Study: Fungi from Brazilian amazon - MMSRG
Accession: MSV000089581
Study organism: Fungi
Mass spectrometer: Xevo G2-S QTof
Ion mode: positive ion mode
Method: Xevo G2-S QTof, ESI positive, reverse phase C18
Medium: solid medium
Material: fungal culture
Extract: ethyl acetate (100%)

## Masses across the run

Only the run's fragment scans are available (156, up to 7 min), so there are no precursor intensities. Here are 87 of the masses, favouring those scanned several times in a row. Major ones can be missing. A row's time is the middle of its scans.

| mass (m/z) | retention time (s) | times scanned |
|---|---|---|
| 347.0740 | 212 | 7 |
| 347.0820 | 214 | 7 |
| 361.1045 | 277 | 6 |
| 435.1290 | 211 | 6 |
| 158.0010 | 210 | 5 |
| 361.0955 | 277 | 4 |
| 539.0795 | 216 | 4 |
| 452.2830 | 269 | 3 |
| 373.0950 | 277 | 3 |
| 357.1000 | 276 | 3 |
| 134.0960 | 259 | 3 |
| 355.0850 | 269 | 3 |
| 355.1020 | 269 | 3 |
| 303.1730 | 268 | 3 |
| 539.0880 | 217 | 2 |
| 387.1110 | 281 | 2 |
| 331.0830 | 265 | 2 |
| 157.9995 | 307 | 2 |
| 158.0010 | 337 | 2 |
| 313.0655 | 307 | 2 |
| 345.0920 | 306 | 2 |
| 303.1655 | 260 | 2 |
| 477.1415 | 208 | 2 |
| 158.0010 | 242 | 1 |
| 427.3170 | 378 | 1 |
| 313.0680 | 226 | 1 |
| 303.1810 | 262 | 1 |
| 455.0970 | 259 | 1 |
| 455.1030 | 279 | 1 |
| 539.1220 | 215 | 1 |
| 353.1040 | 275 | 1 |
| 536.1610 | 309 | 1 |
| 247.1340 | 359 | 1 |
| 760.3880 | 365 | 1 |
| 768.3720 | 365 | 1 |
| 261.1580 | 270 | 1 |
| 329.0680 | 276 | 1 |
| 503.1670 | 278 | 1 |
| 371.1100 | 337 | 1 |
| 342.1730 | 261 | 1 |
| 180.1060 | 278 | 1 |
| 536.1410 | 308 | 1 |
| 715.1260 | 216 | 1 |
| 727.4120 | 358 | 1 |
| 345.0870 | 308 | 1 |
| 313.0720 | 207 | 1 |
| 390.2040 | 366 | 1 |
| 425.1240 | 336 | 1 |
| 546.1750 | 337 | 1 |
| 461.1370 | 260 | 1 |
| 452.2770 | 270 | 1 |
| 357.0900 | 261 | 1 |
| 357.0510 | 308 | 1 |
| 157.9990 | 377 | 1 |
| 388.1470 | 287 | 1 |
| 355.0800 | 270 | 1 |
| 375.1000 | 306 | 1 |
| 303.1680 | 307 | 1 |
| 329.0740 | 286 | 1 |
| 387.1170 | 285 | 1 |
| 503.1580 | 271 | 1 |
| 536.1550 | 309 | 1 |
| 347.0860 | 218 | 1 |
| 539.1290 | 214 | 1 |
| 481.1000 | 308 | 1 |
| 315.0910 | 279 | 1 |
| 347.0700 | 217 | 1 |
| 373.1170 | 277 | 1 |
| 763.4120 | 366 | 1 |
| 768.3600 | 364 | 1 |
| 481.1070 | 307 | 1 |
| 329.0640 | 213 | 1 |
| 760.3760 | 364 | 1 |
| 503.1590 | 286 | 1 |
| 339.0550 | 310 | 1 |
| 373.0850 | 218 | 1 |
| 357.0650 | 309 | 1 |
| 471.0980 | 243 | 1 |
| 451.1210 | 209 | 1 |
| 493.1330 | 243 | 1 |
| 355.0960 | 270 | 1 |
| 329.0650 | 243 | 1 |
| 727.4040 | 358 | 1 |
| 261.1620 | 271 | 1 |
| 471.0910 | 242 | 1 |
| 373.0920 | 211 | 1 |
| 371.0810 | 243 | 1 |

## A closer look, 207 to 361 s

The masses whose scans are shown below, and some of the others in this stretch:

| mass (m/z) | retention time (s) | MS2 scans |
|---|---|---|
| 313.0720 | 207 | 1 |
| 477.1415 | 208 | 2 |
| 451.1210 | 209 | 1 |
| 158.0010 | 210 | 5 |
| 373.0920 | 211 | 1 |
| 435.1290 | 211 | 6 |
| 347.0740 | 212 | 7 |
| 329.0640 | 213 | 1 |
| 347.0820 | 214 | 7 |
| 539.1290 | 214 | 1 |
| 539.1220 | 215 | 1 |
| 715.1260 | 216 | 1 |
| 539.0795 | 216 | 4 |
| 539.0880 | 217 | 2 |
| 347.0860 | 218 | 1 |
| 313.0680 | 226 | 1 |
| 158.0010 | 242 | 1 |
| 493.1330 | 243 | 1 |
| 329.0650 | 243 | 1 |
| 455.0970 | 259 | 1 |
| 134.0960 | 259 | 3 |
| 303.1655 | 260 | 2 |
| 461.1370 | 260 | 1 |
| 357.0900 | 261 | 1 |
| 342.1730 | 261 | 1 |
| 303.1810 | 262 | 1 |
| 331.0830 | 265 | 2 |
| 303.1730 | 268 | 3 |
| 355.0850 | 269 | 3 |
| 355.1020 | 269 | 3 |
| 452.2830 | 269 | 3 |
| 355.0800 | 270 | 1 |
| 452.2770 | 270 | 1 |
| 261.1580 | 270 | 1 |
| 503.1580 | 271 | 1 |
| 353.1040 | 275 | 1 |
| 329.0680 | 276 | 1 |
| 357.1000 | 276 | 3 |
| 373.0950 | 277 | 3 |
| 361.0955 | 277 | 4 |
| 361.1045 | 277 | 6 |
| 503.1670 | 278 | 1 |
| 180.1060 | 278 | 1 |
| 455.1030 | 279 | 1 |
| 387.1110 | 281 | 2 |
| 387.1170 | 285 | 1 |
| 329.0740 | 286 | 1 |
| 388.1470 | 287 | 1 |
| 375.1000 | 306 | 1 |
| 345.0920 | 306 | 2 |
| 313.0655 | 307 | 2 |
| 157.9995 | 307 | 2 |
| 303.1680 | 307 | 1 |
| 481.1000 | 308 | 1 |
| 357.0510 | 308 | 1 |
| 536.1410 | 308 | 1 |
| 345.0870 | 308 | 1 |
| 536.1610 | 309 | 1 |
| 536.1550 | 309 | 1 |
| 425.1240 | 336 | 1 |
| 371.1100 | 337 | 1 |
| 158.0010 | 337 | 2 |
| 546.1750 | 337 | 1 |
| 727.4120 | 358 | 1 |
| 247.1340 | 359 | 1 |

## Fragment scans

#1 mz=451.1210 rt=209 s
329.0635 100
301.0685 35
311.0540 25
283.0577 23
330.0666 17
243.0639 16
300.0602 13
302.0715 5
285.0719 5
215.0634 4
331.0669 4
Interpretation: Tentative composition C25H20FO7+. Estimated probability 0.53.
Possible structures for C25H19FO7 [M+H]+ (probability): 15% CC(=O)C1=C(O)C=C2Oc3c(C(=O)C=Cc4ccc(F)cc4)c(O)c(C)c(O)c3C2(C)C1=O; 10% CC(=O)C1=C(O)C=C2Oc3c(C(=O)C=Cc4ccccc4F)c(O)c(C)c(O)c3C2(C)C1=O; 8% CC(=O)C1=C(O)C=C2Oc3c4c(c(C)c(O)c3C2(C)C1=O)OC(c1ccc(F)cc1)CC4=O; 5% CC(=O)C1=C(O)C=C2Oc3c(C(=O)C=Cc4cccc(F)c4)c(O)c(C)c(O)c3C2(C)C1=O; 62% other

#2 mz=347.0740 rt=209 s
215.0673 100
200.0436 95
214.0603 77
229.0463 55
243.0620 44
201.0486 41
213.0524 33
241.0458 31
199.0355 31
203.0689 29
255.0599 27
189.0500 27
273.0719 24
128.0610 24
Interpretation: Tentative composition C17H15O8+. This scan alone may not settle the call. Much of the strong signal is not assigned to this ion.

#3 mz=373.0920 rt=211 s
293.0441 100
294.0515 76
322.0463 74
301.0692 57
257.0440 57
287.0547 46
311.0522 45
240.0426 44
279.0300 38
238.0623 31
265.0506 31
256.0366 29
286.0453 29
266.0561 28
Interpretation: Tentative composition C19H17O8+. Estimated probability 0.57.
Annotated peaks: 257.0440 C14H9O5+; 265.0506 C16H9O4+; 287.0547 C15H11O6+ loss of C4H6O2; 293.0441 C17H9O5+; 301.0692 C16H13O6+ loss of C3H4O2; 311.0522 C17H11O6+ loss of C2H6O2

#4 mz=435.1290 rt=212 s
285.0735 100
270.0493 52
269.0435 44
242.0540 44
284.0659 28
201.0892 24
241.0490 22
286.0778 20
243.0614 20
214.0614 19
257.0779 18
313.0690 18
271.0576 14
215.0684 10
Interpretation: Ion C21H23O10+, likely [M+H]+ of C21H22O10; structure open. Estimated probability 0.74.
Annotated peaks: 201.0892 C13H13O2+; 215.0684 C13H11O3+; 241.0490 C14H9O4+; 257.0779 C15H13O4+; 269.0435 C15H9O5+; 271.0576 C15H11O5+; 285.0735 C16H13O5+; 313.0690 C17H13O6+

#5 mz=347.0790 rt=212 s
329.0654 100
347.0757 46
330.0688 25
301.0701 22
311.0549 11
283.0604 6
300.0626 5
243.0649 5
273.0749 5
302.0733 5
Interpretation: Ion C17H15O8+, likely [M+H]+ of C17H14O8; structure open. Estimated probability 0.86.
Possible structures for C17H14O8 [M+H]+ (probability): 6% Aflatoxin G2a, COc1cc2c(c3oc(=O)c4c(c13)CCOC4=O)C1CC(O)OC1O2; 5% Aflatoxin Q2a, COc1cc2c(c3oc(=O)c4c(c13)C(O)CC4=O)C1CC(O)OC1O2; 4% COc1cc2c(c3oc(=O)c4c(c13)CCOC4=O)C1C(O)COC1O2; 3% Aflatoxin B1 diol, COc1cc2c(c3oc(=O)c4c(c13)CCC4=O)C1C(O2)OC(O)C1O; 82% other
Annotated peaks: 243.0649 C14H11O4+; 273.0749 C15H13O5+ loss of C2H2O3; 283.0604 C16H11O5+ loss of CH2O2 + H2O; 301.0701 C16H13O6+ loss of CH2O2; 311.0549 C17H11O6+ loss of 2 H2O; 329.0654 C17H13O7+ loss of H2O; 347.0757 C17H15O8+ precursor

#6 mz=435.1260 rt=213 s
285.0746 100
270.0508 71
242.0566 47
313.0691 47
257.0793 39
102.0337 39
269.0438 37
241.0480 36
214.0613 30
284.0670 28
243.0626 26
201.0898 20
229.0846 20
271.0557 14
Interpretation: Ion C21H23O10+, likely [M+H]+ of C21H22O10; structure open. Estimated probability 0.74.
Annotated peaks: 201.0898 C13H13O2+; 229.0846 C14H13O3+; 241.0480 C14H9O4+; 243.0626 C14H11O4+; 257.0793 C15H13O4+; 269.0438 C15H9O5+; 285.0746 C16H13O5+; 313.0691 C17H13O6+

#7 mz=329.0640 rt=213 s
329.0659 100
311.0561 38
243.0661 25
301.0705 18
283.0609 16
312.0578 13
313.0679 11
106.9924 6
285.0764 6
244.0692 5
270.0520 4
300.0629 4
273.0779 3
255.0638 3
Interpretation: Ion C17H13O7+, likely [M+H]+ of C17H12O7; structure open. Estimated probability 0.89. Likely class: Coumarins and derivatives.
Possible structures for C17H12O7 [M+H]+ (probability): 22% aflatoxin G1, COc1cc2c(c3oc(=O)c4c(c13)CCOC4=O)C1C=COC1O2; 21% Aflatoxin M1, COc1cc2c(c3oc(=O)c4c(c13)CCC4=O)C1(O)C=COC1O2; 16% Aflatoxin Q1, COc1cc2c(c3oc(=O)c4c(c13)C(O)CC4=O)C1C=COC1O2; 5% Aflatoxin B1 exo-8,9-epoxide, COc1cc2c(c3oc(=O)c4c(c13)CCC4=O)C1C(O2)OC2OC21; 36% other
Annotated peaks: 243.0661 C14H11O4+ loss of C3H2O3; 255.0638 C15H11O4+ loss of C2H2O3; 273.0779 C15H13O5+ loss of C2O2; 283.0609 C16H11O5+ loss of CH2O2; 285.0764 C16H13O5+ loss of CO2; 301.0705 C16H13O6+ loss of CO; 311.0561 C17H11O6+ loss of H2O; 329.0659 C17H13O7+ precursor

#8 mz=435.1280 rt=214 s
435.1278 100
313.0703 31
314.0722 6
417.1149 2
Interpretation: Tentative composition C21H23O10+. This scan alone may not settle the call. Estimated probability 0.74.
Annotated peaks: 313.0703 C17H13O6+; 417.1149 C21H21O9+ loss of H2O; 435.1278 C21H23O10+ precursor

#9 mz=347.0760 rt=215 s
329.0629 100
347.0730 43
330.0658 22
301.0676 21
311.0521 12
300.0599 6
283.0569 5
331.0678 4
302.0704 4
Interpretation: Ion C17H15O8+, likely [M+H]+ of C17H14O8; structure open. Estimated probability 0.86.
Possible structures for C17H14O8 [M+H]+ (probability): 6% Aflatoxin G2a, COc1cc2c(c3oc(=O)c4c(c13)CCOC4=O)C1CC(O)OC1O2; 5% Aflatoxin Q2a, COc1cc2c(c3oc(=O)c4c(c13)C(O)CC4=O)C1CC(O)OC1O2; 4% COc1cc2c(c3oc(=O)c4c(c13)CCOC4=O)C1C(O)COC1O2; 3% Aflatoxin B1 diol, COc1cc2c(c3oc(=O)c4c(c13)CCC4=O)C1C(O2)OC(O)C1O; 82% other
Annotated peaks: 283.0569 C16H11O5+ loss of CH2O2 + H2O; 301.0676 C16H13O6+ loss of CH2O2; 311.0521 C17H11O6+ loss of 2 H2O; 329.0629 C17H13O7+ loss of H2O; 347.0730 C17H15O8+ precursor

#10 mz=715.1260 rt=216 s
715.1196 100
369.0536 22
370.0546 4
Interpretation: Elutes with scan 9, and the two masses fit one molecule, C17H14O8, as [M+H]+ there and [2M+Na]+ here. That would make the ion C34H28NaO16+.

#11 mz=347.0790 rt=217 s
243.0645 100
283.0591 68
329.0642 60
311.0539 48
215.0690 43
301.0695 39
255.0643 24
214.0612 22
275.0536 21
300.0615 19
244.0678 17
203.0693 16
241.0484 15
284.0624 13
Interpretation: Ion C17H15O8+, likely [M+H]+ of C17H14O8; structure open. Estimated probability 0.99.
Annotated peaks: 203.0693 C12H11O3+; 215.0690 C13H11O3+; 241.0484 C14H9O4+; 243.0645 C14H11O4+; 255.0643 C15H11O4+ loss of C2H4O4; 275.0536 C14H11O6+ loss of C3H4O2; 283.0591 C16H11O5+ loss of CH2O2 + H2O; 301.0695 C16H13O6+ loss of CH2O2; 311.0539 C17H11O6+ loss of 2 H2O; 329.0642 C17H13O7+ loss of H2O

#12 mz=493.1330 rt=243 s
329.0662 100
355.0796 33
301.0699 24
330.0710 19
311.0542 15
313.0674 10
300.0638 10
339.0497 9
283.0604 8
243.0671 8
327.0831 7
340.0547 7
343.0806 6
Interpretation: Tentative composition C23H25O12+. Estimated probability 0.55.
Annotated peaks: 243.0671 C14H11O4+; 283.0604 C16H11O5+; 301.0699 C16H13O6+; 311.0542 C17H11O6+; 313.0674 C17H13O6+; 327.0831 C18H15O6+; 329.0662 C17H13O7+; 343.0806 C18H15O7+; 355.0796 C19H15O7+

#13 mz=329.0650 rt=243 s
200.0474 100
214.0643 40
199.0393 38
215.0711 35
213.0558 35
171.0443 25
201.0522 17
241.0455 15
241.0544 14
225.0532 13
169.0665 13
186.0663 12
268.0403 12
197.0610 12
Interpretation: Ion C17H13O7+, likely [M+H]+ of C17H12O7; structure open. Estimated probability 0.92.
Possible structures for C17H12O7 [M+H]+ (probability): 24% aflatoxin G1, COc1cc2c(c3oc(=O)c4c(c13)CCOC4=O)C1C=COC1O2; 6% Aflatoxin M1, COc1cc2c(c3oc(=O)c4c(c13)CCC4=O)C1(O)C=COC1O2; 70% other
Annotated peaks: 169.0665 C12H9O+; 171.0443 C11H7O2+; 197.0610 C13H9O2+; 199.0393 C12H7O3+; 213.0558 C13H9O3+; 215.0711 C13H11O3+; 225.0532 C14H9O3+

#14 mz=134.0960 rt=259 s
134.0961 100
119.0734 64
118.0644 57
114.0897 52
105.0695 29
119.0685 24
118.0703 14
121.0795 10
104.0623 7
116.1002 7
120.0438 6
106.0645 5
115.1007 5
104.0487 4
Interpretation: Ion C9H12N+, likely [M+H]+ of C9H11N; structure open. Estimated probability 0.75.
Annotated peaks: 104.0487 C7H6N+ loss of C2H6; 105.0695 C8H9+ loss of CH3N; 106.0645 C7H8N+ loss of C2H4; 118.0644 C8H8N+ loss of CH4; 134.0961 C9H12N+ precursor

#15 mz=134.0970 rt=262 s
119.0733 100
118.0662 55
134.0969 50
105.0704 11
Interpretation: The ion is C9H12N+. Estimated probability 1.00.
Annotated peaks: 105.0704 C8H9+ loss of CH3N; 118.0662 C8H8N+ loss of CH4; 134.0969 C9H12N+ precursor

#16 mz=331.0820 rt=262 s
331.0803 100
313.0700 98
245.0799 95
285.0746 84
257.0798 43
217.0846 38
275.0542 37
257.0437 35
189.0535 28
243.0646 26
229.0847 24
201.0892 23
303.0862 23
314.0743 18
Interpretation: The ion is C17H15O7+. Estimated probability 1.00.
Annotated peaks: 189.0535 C11H9O3+; 201.0892 C13H13O2+; 217.0846 C13H13O3+; 229.0847 C14H13O3+; 243.0646 C14H11O4+ loss of C3H4O3; 245.0799 C14H13O4+ loss of C3H2O3; 257.0437 C14H9O5+ loss of C3H6O2; 257.0798 C15H13O4+ loss of C2H2O3; 275.0542 C14H11O6+ loss of C3H4O; 285.0746 C16H13O5+ loss of CH2O2; 303.0862 C16H15O6+ loss of CO; 313.0700 C17H13O6+ loss of H2O; 331.0803 C17H15O7+ precursor

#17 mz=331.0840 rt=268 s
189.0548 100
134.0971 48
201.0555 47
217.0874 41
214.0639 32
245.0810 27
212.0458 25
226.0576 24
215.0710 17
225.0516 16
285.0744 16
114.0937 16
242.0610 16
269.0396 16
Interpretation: Tentative composition C17H15O7+. Estimated probability 0.84.
Annotated peaks: 189.0548 C11H9O3+; 201.0555 C12H9O3+; 215.0710 C13H11O3+; 217.0874 C13H13O3+; 225.0516 C14H9O3+; 245.0810 C14H13O4+ loss of C3H2O3; 285.0744 C16H13O5+ loss of CH2O2

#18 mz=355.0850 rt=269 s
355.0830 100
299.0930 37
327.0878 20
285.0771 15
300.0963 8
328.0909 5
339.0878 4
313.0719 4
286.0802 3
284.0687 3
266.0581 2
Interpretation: Ion C19H15O7+, likely [M+H]+ of C19H14O7; structure open. Estimated probability 0.94.
Possible structures for C19H14O7 [M+H]+ (probability): 18% COc1cccc2oc3c4c(cc(OC)c3c(=O)c12)OC1OC2OC2C41; 17% COc1cccc2oc3c4c(cc(OC)c3c(=O)c12)OC1OC=CC41O; 6% COc1ccc(O)c2c(=O)c3c(OC)c4c(cc3oc12)C1C=COC1O4; 59% other
Annotated peaks: 285.0771 C16H13O5+ loss of C3H2O2; 299.0930 C17H15O5+ loss of C2O2; 313.0719 C17H13O6+ loss of C2H2O; 327.0878 C18H15O6+ loss of CO; 355.0830 C19H15O7+ precursor

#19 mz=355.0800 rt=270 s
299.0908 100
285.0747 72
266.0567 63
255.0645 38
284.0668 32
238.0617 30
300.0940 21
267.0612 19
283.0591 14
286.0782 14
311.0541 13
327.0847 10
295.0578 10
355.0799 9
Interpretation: Ion C19H15O7+, likely [M+H]+ of C19H14O7; structure open. This scan alone may not settle the call. Estimated probability 0.90.
Possible structures for C19H14O7 [M+H]+ (probability): 15% COc1cccc2oc3c4c(cc(OC)c3c(=O)c12)OC1OC2OC2C41; 13% COc1cccc2oc3c4c(cc(OC)c3c(=O)c12)OC1OC=CC41O; 5% COc1ccc(O)c2c(=O)c3c(OC)c4c(cc3oc12)C1C=COC1O4; 67% other
Annotated peaks: 255.0645 C15H11O4+; 283.0591 C16H11O5+ loss of C3H4O2; 285.0747 C16H13O5+ loss of C3H2O2; 295.0578 C17H11O5+ loss of C2H4O2; 299.0908 C17H15O5+ loss of C2O2; 311.0541 C17H11O6+ loss of C2H4O; 327.0847 C18H15O6+ loss of CO; 355.0799 C19H15O7+ precursor

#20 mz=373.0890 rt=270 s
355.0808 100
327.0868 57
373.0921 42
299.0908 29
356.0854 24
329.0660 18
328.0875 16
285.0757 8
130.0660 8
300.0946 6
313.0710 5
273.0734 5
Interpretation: Tentative composition C19H17O8+. This ion alone may not settle the call. Estimated probability 0.65.
Annotated peaks: 273.0734 C15H13O5+; 285.0757 C16H13O5+ loss of C3H4O3; 299.0908 C17H15O5+ loss of C2H2O3; 313.0710 C17H13O6+ loss of C2H4O2; 327.0868 C18H15O6+ loss of CH2O2; 329.0660 C17H13O7+ loss of C2H4O; 355.0808 C19H15O7+ loss of H2O; 373.0921 C19H17O8+ precursor

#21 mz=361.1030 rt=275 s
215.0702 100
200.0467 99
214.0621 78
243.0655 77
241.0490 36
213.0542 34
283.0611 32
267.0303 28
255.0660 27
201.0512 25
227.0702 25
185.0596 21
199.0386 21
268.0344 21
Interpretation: Likely metal adduct ion. Estimated probability 0.59.

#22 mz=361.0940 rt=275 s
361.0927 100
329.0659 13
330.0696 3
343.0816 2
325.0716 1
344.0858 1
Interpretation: Tentative composition C18H17O8+. Estimated probability 0.59.
Annotated peaks: 325.0716 C18H13O6+ loss of 2 H2O; 329.0659 C17H13O7+ loss of CH4O; 343.0816 C18H15O7+ loss of H2O; 361.0927 C18H17O8+ precursor

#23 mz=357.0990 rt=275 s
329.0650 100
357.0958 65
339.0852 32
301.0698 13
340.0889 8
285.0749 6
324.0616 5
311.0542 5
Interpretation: Tentative composition C19H17O7+. Estimated probability 0.65.
Possible structures for C19H16O7 [M+H]+ (probability): 43% CCOC(=O)c1oc2cc(O)cc(O)c2c(=O)c1-c1ccc(OC)cc1; 57% other
Annotated peaks: 285.0749 C16H13O5+ loss of C3H4O2; 301.0698 C16H13O6+ loss of C3H4O; 311.0542 C17H11O6+ loss of C2H6O; 329.0650 C17H13O7+ loss of C2H4; 339.0852 C19H15O6+ loss of H2O; 357.0958 C19H17O7+ precursor

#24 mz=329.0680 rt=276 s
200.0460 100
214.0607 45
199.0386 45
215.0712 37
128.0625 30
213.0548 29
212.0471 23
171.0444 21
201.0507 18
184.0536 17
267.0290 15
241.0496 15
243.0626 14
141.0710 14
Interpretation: Ion C17H13O7+, likely [M+H]+ of C17H12O7; structure open. Estimated probability 0.95. Likely class: Coumarins and derivatives.
Possible structures for C17H12O7 [M+H]+ (probability): 24% aflatoxin G1, COc1cc2c(c3oc(=O)c4c(c13)CCOC4=O)C1C=COC1O2; 6% Aflatoxin M1, COc1cc2c(c3oc(=O)c4c(c13)CCC4=O)C1(O)C=COC1O2; 70% other
Annotated peaks: 141.0710 C11H9+; 171.0444 C11H7O2+; 199.0386 C12H7O3+; 213.0548 C13H9O3+; 215.0712 C13H11O3+; 241.0496 C14H9O4+ loss of C3H4O3; 243.0626 C14H11O4+ loss of C3H2O3

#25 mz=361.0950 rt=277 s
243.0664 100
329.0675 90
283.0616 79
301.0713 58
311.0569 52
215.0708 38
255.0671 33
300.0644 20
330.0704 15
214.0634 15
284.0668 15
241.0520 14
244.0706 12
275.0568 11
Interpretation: Tentative composition C18H17O8+. Estimated probability 0.53.
Annotated peaks: 215.0708 C13H11O3+; 243.0664 C14H11O4+; 255.0671 C15H11O4+; 275.0568 C14H11O6+ loss of C4H6O2; 283.0616 C16H11O5+ loss of C2H6O3; 301.0713 C16H13O6+ loss of C2H4O2; 311.0569 C17H11O6+; 329.0675 C17H13O7+ loss of CH4O

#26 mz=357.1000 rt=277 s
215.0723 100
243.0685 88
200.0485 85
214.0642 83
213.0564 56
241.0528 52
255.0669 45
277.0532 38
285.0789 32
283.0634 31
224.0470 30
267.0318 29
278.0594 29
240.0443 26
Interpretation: Tentative composition C19H17O7+. Estimated probability 0.55.
Annotated peaks: 213.0564 C13H9O3+; 215.0723 C13H11O3+; 255.0669 C15H11O4+

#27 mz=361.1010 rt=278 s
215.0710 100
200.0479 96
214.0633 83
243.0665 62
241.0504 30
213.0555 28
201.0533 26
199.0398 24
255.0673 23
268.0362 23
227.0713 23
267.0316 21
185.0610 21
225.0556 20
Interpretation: Likely metal adduct ion. Estimated probability 0.59.

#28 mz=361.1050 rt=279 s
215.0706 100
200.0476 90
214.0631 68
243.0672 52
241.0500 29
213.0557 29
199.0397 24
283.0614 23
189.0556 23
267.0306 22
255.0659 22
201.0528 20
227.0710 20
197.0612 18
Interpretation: Likely metal adduct ion. Estimated probability 0.59.

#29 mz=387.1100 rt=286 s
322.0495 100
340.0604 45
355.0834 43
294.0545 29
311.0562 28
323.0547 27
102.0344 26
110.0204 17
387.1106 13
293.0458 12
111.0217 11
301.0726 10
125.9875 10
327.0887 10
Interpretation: Tentative composition C20H19O8+. Estimated probability 0.53.
Possible structures for C20H18O8 [M+H]+ (probability): 14% COC(=O)c1c(OC)cc2c(c1C)C(=O)c1c(cc(OC)c(OC)c1O)C2=O; 4% Oxisterigmatocystin A, COc1ccc(O)c2c(=O)c3c(OC)cc4c(c3oc12)C1CC(OC)OC1O4; 82% other
Annotated peaks: 293.0458 C17H9O5+; 301.0726 C16H13O6+ loss of C4H6O2; 311.0562 C17H11O6+ loss of C3H8O2; 327.0887 C18H15O6+ loss of C2H4O2; 355.0834 C19H15O7+ loss of CH4O; 387.1106 C20H19O8+ precursor

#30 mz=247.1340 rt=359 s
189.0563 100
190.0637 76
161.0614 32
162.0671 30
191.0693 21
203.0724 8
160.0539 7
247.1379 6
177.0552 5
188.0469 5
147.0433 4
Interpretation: Ion C15H19O3+, likely [M+H]+ of C15H18O3; structure open. Estimated probability 0.77.
Possible structures for C15H18O3 [M+H]+ (probability): 7% 7-hydroxy-4-methyl-3-(3-methylbutyl)chromen-2-one, Cc1c(CCC(C)C)c(=O)oc2cc(O)ccc12; 4% 5-hydroxy-4-methyl-7-pentylchromen-2-one, CCCCCc1cc(O)c2c(C)cc(=O)oc2c1; 89% other
Annotated peaks: 147.0433 C9H7O2+; 177.0552 C10H9O3+ loss of C5H10; 189.0563 C11H9O3+ loss of C4H10

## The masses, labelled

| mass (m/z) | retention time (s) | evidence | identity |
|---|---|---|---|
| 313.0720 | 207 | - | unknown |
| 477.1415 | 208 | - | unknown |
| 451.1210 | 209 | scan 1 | tentatively C25H20FO7+ |
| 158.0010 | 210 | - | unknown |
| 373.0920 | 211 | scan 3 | tentatively C19H17O8+ |
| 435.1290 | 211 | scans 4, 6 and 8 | probably C21H22O10 [M+H]+ |
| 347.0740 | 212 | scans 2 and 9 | probably C17H14O8 [M+H]+ |
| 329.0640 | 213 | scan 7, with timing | probably [M+H-H2O]+ of the molecule that gives 347.0740 (C17H14O8) |
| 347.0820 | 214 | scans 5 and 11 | probably C17H14O8 [M+H]+ |
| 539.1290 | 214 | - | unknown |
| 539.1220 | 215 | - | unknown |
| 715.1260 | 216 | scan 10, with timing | probably [2M+Na]+ of the molecule that gives 347.0740 (C17H14O8) |
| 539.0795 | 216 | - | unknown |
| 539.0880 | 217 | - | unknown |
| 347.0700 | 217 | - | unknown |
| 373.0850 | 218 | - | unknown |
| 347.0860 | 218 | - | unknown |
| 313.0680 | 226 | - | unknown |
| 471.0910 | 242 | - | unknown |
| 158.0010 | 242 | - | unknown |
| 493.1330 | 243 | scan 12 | tentatively C23H25O12+ |
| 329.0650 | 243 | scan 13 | probably C17H12O7 [M+H]+ |
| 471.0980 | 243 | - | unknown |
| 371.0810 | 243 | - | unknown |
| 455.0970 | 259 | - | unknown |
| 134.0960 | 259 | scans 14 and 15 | probably C9H11N [M+H]+ |
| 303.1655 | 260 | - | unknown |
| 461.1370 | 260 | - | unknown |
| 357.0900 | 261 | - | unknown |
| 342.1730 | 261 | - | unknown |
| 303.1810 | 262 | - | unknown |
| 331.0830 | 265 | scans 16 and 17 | C17H15O7+ |
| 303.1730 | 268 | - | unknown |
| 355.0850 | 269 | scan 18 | probably C19H14O7 [M+H]+ |
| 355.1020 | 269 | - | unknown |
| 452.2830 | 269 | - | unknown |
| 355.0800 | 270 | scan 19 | probably C19H14O7 [M+H]+ |
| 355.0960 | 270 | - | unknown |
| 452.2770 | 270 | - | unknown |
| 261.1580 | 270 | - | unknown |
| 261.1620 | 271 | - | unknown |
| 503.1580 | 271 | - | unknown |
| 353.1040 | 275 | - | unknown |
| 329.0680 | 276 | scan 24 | probably C17H12O7 [M+H]+ |
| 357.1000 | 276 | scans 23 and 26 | tentatively C19H17O7+ |
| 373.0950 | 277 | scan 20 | tentatively C19H17O8+ |
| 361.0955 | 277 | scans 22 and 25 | tentatively C18H17O8+ |
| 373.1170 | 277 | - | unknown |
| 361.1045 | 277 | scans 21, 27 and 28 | probably a metal adduct ion |
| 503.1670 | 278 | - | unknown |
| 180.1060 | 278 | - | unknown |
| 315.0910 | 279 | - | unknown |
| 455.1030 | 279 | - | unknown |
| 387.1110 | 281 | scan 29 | tentatively C20H19O8+ |
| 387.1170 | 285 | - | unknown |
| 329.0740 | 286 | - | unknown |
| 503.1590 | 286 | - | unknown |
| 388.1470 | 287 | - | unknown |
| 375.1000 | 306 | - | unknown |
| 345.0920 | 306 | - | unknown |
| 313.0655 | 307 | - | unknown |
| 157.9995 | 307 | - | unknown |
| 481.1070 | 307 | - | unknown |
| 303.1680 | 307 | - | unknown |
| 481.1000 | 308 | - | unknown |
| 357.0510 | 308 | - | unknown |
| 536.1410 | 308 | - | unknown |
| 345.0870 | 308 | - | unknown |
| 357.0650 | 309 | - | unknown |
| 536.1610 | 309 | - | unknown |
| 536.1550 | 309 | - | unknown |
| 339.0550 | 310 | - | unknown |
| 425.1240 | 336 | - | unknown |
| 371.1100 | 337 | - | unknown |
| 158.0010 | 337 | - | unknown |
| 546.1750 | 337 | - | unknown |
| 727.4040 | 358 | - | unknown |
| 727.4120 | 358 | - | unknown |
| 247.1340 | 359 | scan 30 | probably C15H18O3 [M+H]+ |
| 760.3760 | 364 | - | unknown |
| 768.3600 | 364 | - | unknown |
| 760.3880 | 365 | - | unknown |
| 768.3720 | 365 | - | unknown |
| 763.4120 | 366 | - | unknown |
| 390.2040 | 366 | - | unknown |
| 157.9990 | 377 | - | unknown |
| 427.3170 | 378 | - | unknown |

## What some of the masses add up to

- At 212 s, 3 masses probably come from one molecule, C17H14O8: 347.0740 [M+H]+, 329.0640 [M+H-H2O]+ and 715.1260 [2M+Na]+.